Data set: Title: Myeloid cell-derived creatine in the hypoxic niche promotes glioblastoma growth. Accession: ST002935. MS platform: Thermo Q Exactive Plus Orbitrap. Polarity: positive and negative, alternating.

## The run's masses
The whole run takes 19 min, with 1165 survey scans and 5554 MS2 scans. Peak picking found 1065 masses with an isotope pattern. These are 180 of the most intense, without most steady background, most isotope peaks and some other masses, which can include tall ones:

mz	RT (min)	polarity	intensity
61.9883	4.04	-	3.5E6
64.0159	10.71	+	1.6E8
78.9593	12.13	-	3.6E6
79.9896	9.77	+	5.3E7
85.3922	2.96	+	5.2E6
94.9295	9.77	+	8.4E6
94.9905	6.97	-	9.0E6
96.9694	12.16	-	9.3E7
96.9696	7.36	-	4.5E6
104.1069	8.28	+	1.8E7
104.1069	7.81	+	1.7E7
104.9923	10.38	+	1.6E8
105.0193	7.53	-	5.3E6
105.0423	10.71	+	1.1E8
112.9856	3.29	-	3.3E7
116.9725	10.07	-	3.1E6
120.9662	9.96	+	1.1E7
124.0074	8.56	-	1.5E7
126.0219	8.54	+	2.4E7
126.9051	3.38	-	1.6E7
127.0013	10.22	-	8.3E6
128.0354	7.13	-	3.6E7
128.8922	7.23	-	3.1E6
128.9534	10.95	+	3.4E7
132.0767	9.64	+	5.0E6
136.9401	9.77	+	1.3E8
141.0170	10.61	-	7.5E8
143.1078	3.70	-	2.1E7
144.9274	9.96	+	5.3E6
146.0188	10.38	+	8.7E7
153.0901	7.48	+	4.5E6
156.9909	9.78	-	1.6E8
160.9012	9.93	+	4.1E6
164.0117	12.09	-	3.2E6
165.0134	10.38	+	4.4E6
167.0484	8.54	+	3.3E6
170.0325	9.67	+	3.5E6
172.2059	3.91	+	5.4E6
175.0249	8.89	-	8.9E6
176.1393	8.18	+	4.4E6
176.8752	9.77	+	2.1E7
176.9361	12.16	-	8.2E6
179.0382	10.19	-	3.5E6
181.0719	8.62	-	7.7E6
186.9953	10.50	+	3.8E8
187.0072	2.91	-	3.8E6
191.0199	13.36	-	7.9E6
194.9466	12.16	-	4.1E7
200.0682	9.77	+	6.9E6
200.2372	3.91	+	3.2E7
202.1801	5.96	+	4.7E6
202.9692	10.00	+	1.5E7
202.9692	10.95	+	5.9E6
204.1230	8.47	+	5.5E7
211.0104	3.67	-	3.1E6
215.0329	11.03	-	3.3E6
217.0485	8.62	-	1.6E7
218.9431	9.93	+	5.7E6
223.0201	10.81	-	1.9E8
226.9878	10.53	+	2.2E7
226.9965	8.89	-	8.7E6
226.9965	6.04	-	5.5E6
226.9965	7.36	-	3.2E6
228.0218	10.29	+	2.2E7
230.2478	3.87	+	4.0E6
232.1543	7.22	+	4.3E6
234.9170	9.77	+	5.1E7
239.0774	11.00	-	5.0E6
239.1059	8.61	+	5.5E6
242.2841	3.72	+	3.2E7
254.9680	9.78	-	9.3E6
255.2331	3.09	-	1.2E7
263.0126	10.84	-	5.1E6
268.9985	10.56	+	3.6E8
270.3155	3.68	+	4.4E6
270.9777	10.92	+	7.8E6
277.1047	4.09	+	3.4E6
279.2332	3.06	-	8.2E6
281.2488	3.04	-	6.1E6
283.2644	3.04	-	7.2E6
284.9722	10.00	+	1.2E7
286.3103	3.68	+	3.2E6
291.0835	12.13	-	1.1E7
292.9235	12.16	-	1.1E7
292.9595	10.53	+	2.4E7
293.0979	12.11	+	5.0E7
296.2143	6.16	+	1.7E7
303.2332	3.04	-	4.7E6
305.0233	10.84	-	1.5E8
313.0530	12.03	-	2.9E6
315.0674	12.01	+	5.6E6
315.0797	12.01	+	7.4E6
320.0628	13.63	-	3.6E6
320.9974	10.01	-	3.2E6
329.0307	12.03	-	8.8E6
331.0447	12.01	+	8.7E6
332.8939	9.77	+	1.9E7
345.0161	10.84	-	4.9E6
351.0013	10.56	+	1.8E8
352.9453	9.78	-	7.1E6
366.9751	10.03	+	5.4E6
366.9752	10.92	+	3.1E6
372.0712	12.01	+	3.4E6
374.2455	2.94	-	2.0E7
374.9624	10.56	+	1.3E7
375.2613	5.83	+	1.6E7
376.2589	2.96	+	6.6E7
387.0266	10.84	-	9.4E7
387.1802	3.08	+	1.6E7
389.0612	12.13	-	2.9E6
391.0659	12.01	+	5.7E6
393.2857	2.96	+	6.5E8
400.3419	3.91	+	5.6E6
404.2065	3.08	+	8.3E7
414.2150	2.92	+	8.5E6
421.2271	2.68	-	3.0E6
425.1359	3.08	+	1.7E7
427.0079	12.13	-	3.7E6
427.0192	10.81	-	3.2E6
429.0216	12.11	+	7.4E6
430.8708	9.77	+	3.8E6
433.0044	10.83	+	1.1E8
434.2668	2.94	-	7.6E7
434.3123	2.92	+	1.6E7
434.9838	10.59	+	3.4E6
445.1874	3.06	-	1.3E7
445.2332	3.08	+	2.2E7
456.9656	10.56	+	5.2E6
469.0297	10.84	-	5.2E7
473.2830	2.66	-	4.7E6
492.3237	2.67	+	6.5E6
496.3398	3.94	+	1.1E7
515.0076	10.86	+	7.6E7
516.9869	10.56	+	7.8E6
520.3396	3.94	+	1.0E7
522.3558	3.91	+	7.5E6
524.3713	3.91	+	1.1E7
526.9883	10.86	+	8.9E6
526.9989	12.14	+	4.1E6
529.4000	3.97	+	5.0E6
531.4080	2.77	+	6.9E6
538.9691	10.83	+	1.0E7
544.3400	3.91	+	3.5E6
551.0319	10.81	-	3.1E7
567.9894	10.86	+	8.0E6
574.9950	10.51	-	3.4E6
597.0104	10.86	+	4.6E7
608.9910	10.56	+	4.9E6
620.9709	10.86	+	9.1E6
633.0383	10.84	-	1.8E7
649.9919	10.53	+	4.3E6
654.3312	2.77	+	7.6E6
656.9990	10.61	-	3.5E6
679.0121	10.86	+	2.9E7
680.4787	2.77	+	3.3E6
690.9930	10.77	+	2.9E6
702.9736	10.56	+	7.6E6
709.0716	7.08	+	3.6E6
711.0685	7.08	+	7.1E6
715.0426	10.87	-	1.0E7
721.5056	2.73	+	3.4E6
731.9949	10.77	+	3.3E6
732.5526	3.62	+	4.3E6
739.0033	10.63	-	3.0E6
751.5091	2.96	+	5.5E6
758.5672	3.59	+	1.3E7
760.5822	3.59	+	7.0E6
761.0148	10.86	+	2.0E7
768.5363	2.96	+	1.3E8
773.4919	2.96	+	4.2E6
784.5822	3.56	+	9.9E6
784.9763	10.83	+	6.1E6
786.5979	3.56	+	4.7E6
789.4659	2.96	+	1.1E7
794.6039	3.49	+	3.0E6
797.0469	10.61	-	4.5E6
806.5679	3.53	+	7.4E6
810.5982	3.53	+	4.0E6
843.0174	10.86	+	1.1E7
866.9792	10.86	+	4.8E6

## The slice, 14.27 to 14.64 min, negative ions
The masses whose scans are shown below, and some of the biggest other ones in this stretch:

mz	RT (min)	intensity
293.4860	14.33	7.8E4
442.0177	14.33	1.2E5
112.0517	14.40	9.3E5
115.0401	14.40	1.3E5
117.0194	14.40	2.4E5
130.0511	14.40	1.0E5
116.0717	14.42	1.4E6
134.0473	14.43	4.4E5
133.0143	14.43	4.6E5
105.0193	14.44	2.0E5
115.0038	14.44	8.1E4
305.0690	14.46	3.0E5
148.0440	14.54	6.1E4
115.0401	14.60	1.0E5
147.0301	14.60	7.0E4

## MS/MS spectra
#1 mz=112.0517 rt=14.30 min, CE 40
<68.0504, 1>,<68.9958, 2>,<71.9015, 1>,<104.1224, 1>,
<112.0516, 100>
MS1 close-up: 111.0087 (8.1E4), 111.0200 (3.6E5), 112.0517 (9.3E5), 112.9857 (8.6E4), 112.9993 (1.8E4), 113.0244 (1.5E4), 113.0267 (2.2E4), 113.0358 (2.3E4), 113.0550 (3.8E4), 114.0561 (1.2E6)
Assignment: Tentative composition C4H6N3O-.

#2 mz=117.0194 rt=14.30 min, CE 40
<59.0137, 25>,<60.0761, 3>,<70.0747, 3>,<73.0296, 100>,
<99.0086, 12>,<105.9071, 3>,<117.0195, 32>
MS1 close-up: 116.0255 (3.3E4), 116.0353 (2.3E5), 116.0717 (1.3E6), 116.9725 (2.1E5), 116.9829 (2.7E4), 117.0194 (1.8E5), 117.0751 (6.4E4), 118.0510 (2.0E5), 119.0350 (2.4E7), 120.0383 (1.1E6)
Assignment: The ion is C4H5O4-.
Assigned peaks: 59.0137 = C2H3O2-; 73.0296 = C3H5O2-; 99.0086 = C4H3O3-; 117.0195 = C4H5O4- (precursor)

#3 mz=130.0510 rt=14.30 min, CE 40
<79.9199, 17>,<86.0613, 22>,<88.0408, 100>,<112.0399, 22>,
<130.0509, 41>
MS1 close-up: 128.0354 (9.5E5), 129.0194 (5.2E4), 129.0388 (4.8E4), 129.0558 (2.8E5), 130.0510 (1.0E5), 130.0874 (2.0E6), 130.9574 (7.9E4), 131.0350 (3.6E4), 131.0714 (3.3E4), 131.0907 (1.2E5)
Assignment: C5H8NO3-; most likely C5H9NO3 as [M-H]-. No structure assigned.
Assigned peaks: 86.0613 = C4H8NO-; 88.0408 = C3H6NO2-; 112.0399 = C5H6NO2-; 130.0509 = C5H8NO3- (precursor)
Chance of each structure for C5H9NO3 [M-H]-: N-acetylalanine, CC(=O)NC(C)C(=O)O, p=0.11; 4-hydroxyproline, O=C(O)C1CC(O)CN1, p=0.04; other, p=0.85

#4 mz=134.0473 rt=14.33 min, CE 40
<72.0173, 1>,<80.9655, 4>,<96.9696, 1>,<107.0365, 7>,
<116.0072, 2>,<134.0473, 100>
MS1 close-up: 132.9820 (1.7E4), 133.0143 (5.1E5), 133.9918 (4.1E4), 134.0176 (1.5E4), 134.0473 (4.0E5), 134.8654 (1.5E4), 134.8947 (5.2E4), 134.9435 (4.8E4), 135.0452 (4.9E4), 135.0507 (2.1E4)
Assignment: The ion is C5H4N5-.

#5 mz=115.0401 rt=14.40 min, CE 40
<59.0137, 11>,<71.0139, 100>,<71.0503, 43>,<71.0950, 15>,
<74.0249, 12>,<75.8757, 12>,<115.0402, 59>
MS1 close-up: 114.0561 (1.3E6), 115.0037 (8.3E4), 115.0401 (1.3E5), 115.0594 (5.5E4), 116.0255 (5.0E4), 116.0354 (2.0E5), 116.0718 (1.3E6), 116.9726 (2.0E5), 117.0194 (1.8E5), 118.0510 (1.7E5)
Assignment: C5H7O3-; most likely C5H8O3 as [M-H]-. No structure assigned.
Assigned peaks: 59.0137 = C2H3O2-; 71.0139 = C3H3O2-; 71.0503 = C4H7O-; 115.0402 = C5H7O3- (precursor)
Chance of each structure for C5H8O3 [M-H]-: 5-oxopentanoate, O=CCCCC(=O)O, p=0.22; other, p=0.78

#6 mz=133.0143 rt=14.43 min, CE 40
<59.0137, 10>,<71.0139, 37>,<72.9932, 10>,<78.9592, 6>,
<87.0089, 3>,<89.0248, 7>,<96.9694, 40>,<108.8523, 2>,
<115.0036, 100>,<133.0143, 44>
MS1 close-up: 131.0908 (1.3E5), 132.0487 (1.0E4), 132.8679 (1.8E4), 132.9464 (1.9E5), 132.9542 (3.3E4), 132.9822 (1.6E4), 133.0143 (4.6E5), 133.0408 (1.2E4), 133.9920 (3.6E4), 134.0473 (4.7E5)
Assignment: [M-H]-, C4H6O5, O=C(O)CC(O)C(=O)O, Malic acid [level 2] Regioisomers cannot be ruled out by MS2.
Assigned peaks: 59.0137 = C2H3O2- acetate or sugar cross-ring ion; 71.0139 = C3H3O2-; 72.9932 = C2HO3-; 87.0089 = C3H3O3-; 89.0248 = C3H5O3-; 115.0036 = C4H3O4-; 133.0143 = C4H5O5- (precursor)

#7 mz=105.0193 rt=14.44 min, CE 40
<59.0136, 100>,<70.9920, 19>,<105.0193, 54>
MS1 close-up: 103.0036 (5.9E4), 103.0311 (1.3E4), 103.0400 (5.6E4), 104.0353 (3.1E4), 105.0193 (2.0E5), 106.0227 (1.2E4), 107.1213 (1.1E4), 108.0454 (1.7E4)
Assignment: The ion is C3H5O4-.
Assigned peaks: 59.0136 = C2H3O2-; 105.0193 = C3H5O4- (precursor)

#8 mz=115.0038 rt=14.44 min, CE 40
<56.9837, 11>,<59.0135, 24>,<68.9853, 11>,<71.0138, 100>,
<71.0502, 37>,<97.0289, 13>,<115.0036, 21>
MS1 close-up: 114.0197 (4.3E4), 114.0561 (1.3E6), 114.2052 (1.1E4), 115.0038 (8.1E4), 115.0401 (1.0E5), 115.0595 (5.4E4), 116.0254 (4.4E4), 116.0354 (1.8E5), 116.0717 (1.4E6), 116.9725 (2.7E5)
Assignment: C4H3O4-; most likely C4H4O4 as [M-H]-. No structure assigned. This scan alone may not settle the call. The spectrum may be mixed.
Assigned peaks: 59.0135 = C2H3O2-; 71.0138 = C3H3O2-; 115.0036 = C4H3O4- (precursor)
Chance of each structure for C4H4O4 [M-H]-: Fumaric acid, O=C(O)C=CC(=O)O, p=0.17; 3-hydroxy-4-oxobut-2-enoic acid, O=CC(O)=CC(=O)O, p=0.05; O=CC=C(O)C(=O)O (in silico), p=0.05; other, p=0.73

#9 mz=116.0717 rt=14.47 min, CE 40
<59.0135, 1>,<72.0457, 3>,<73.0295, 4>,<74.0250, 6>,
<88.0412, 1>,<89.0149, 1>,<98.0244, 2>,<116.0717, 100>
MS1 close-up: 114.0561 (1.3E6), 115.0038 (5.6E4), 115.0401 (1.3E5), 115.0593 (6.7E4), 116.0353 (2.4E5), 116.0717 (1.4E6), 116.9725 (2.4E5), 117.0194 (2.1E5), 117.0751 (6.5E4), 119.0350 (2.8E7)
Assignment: The ion is C5H10NO2-.
Assigned peaks: 59.0135 = C2H3O2-; 72.0457 = C3H6NO-; 73.0295 = C3H5O2-; 74.0250 = C2H4NO2-; 88.0412 = C3H6NO2-; 116.0717 = C5H10NO2- (precursor)

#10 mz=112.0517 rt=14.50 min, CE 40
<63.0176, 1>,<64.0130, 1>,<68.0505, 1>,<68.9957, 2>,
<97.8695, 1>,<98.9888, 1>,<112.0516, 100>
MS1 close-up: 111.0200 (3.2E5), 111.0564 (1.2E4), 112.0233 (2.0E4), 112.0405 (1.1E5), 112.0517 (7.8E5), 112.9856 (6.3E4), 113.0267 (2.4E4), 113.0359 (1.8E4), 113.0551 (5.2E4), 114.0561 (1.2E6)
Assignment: Tentative composition C4H6N3O-.

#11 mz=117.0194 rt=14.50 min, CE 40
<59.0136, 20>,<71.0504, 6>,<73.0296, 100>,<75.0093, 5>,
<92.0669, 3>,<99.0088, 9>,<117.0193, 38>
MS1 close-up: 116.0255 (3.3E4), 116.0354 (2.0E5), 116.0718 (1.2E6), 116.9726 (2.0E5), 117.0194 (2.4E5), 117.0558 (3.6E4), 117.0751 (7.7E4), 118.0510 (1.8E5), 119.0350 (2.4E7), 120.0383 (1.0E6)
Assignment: The ion is C4H5O4-.
Assigned peaks: 59.0136 = C2H3O2-; 73.0296 = C3H5O2-; 75.0093 = C2H3O3-; 99.0088 = C4H3O3-; 117.0193 = C4H5O4- (precursor)

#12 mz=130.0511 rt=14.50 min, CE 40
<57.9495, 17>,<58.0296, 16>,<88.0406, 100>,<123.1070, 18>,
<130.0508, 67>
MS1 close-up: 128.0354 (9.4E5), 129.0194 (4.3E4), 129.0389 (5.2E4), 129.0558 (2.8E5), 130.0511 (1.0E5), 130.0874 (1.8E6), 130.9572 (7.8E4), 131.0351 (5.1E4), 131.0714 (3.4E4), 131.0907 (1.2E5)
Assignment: [M-H]- of C5H9NO3; a weak lead is N-acetylalanine, CC(=O)NC(C)C(=O)O or something close to it. The spectrum may be mixed.
Assigned peaks: 58.0296 = C2H4NO-; 88.0406 = C3H6NO2-; 130.0508 = C5H8NO3- (precursor)
Chance of each structure for C5H9NO3 [M-H]-: N-acetylalanine, CC(=O)NC(C)C(=O)O, p=0.48; 2-(1-hydroxyethenylamino)propanoic acid, C=C(O)NC(C)C(=O)O, p=0.19; N-Acetyl-beta-alanine, CC(=O)NCCC(=O)O, p=0.11; other, p=0.22

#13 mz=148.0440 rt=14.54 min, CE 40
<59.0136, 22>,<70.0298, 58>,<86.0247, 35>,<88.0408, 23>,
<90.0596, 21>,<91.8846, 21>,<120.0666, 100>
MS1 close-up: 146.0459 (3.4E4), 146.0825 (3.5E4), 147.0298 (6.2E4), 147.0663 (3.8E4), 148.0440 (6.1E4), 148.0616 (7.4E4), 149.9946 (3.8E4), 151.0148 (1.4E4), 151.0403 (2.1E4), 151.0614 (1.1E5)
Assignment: The ion is C5H10NO2S-. Some main peaks are unassigned, so the spectrum may be mixed. The spectrum may be mixed.

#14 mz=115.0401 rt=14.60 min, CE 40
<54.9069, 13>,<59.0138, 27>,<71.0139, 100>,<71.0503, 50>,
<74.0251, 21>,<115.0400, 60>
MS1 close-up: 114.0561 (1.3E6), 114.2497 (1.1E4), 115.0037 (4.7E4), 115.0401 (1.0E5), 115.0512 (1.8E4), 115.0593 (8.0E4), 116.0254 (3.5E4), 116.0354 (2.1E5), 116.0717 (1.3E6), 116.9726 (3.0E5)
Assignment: C5H7O3-; most likely C5H8O3 as [M-H]-. No structure assigned.
Assigned peaks: 59.0138 = C2H3O2-; 71.0139 = C3H3O2-; 71.0503 = C4H7O-; 115.0400 = C5H7O3- (precursor)
Chance of each structure for C5H8O3 [M-H]-: 5-oxopentanoate, O=CCCCC(=O)O, p=0.22; other, p=0.78

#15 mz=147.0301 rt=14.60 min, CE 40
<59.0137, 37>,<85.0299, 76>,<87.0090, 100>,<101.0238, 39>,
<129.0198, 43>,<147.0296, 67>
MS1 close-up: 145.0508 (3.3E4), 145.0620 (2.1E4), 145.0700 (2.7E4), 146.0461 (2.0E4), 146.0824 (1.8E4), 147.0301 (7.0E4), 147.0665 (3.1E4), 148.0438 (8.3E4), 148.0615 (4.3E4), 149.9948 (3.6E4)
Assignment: The ion is C5H7O5-.
Assigned peaks: 59.0137 = C2H3O2-; 85.0299 = C4H5O2-; 87.0090 = C3H3O3-; 101.0238 = C4H5O3-; 129.0198 = C5H5O4-; 147.0296 = C5H7O5- (precursor)

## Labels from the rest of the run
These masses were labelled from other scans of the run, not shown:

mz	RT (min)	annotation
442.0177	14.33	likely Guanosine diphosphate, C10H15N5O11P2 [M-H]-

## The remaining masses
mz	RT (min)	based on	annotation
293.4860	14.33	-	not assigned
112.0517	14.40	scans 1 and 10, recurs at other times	tentatively C4H6N3O- (perhaps background, or a peak's tail)
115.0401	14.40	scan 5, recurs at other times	probably C5H8O3 [M-H]- (perhaps background, or a peak's tail)
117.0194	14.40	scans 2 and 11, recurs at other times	C4H5O4- (perhaps background, or a peak's tail)
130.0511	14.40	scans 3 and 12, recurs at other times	tentatively N-acetylalanine or an isomer, C5H9NO3 [M-H]- (the spectrum may be mixed) (perhaps background, or a peak's tail)
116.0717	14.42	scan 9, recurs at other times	C5H10NO2- (perhaps background, or a peak's tail)
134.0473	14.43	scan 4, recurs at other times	probably C5H4N5- (perhaps background, or a peak's tail)
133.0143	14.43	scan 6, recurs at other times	putatively Malic acid, C4H6O5 [M-H]- (perhaps background, or a peak's tail)
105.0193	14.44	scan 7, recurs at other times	C3H5O4- (perhaps background, or a peak's tail)
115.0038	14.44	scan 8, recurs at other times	probably C4H4O4 [M-H]- (the spectrum may be mixed) (perhaps background, or a peak's tail)
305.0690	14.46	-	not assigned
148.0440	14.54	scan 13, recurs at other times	probably C5H10NO2S- (the spectrum may be mixed) (perhaps background, or a peak's tail)
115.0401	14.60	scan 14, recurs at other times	probably C5H8O3 [M-H]- (perhaps background, or a peak's tail)
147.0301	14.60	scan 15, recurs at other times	C5H7O5- (perhaps background, or a peak's tail)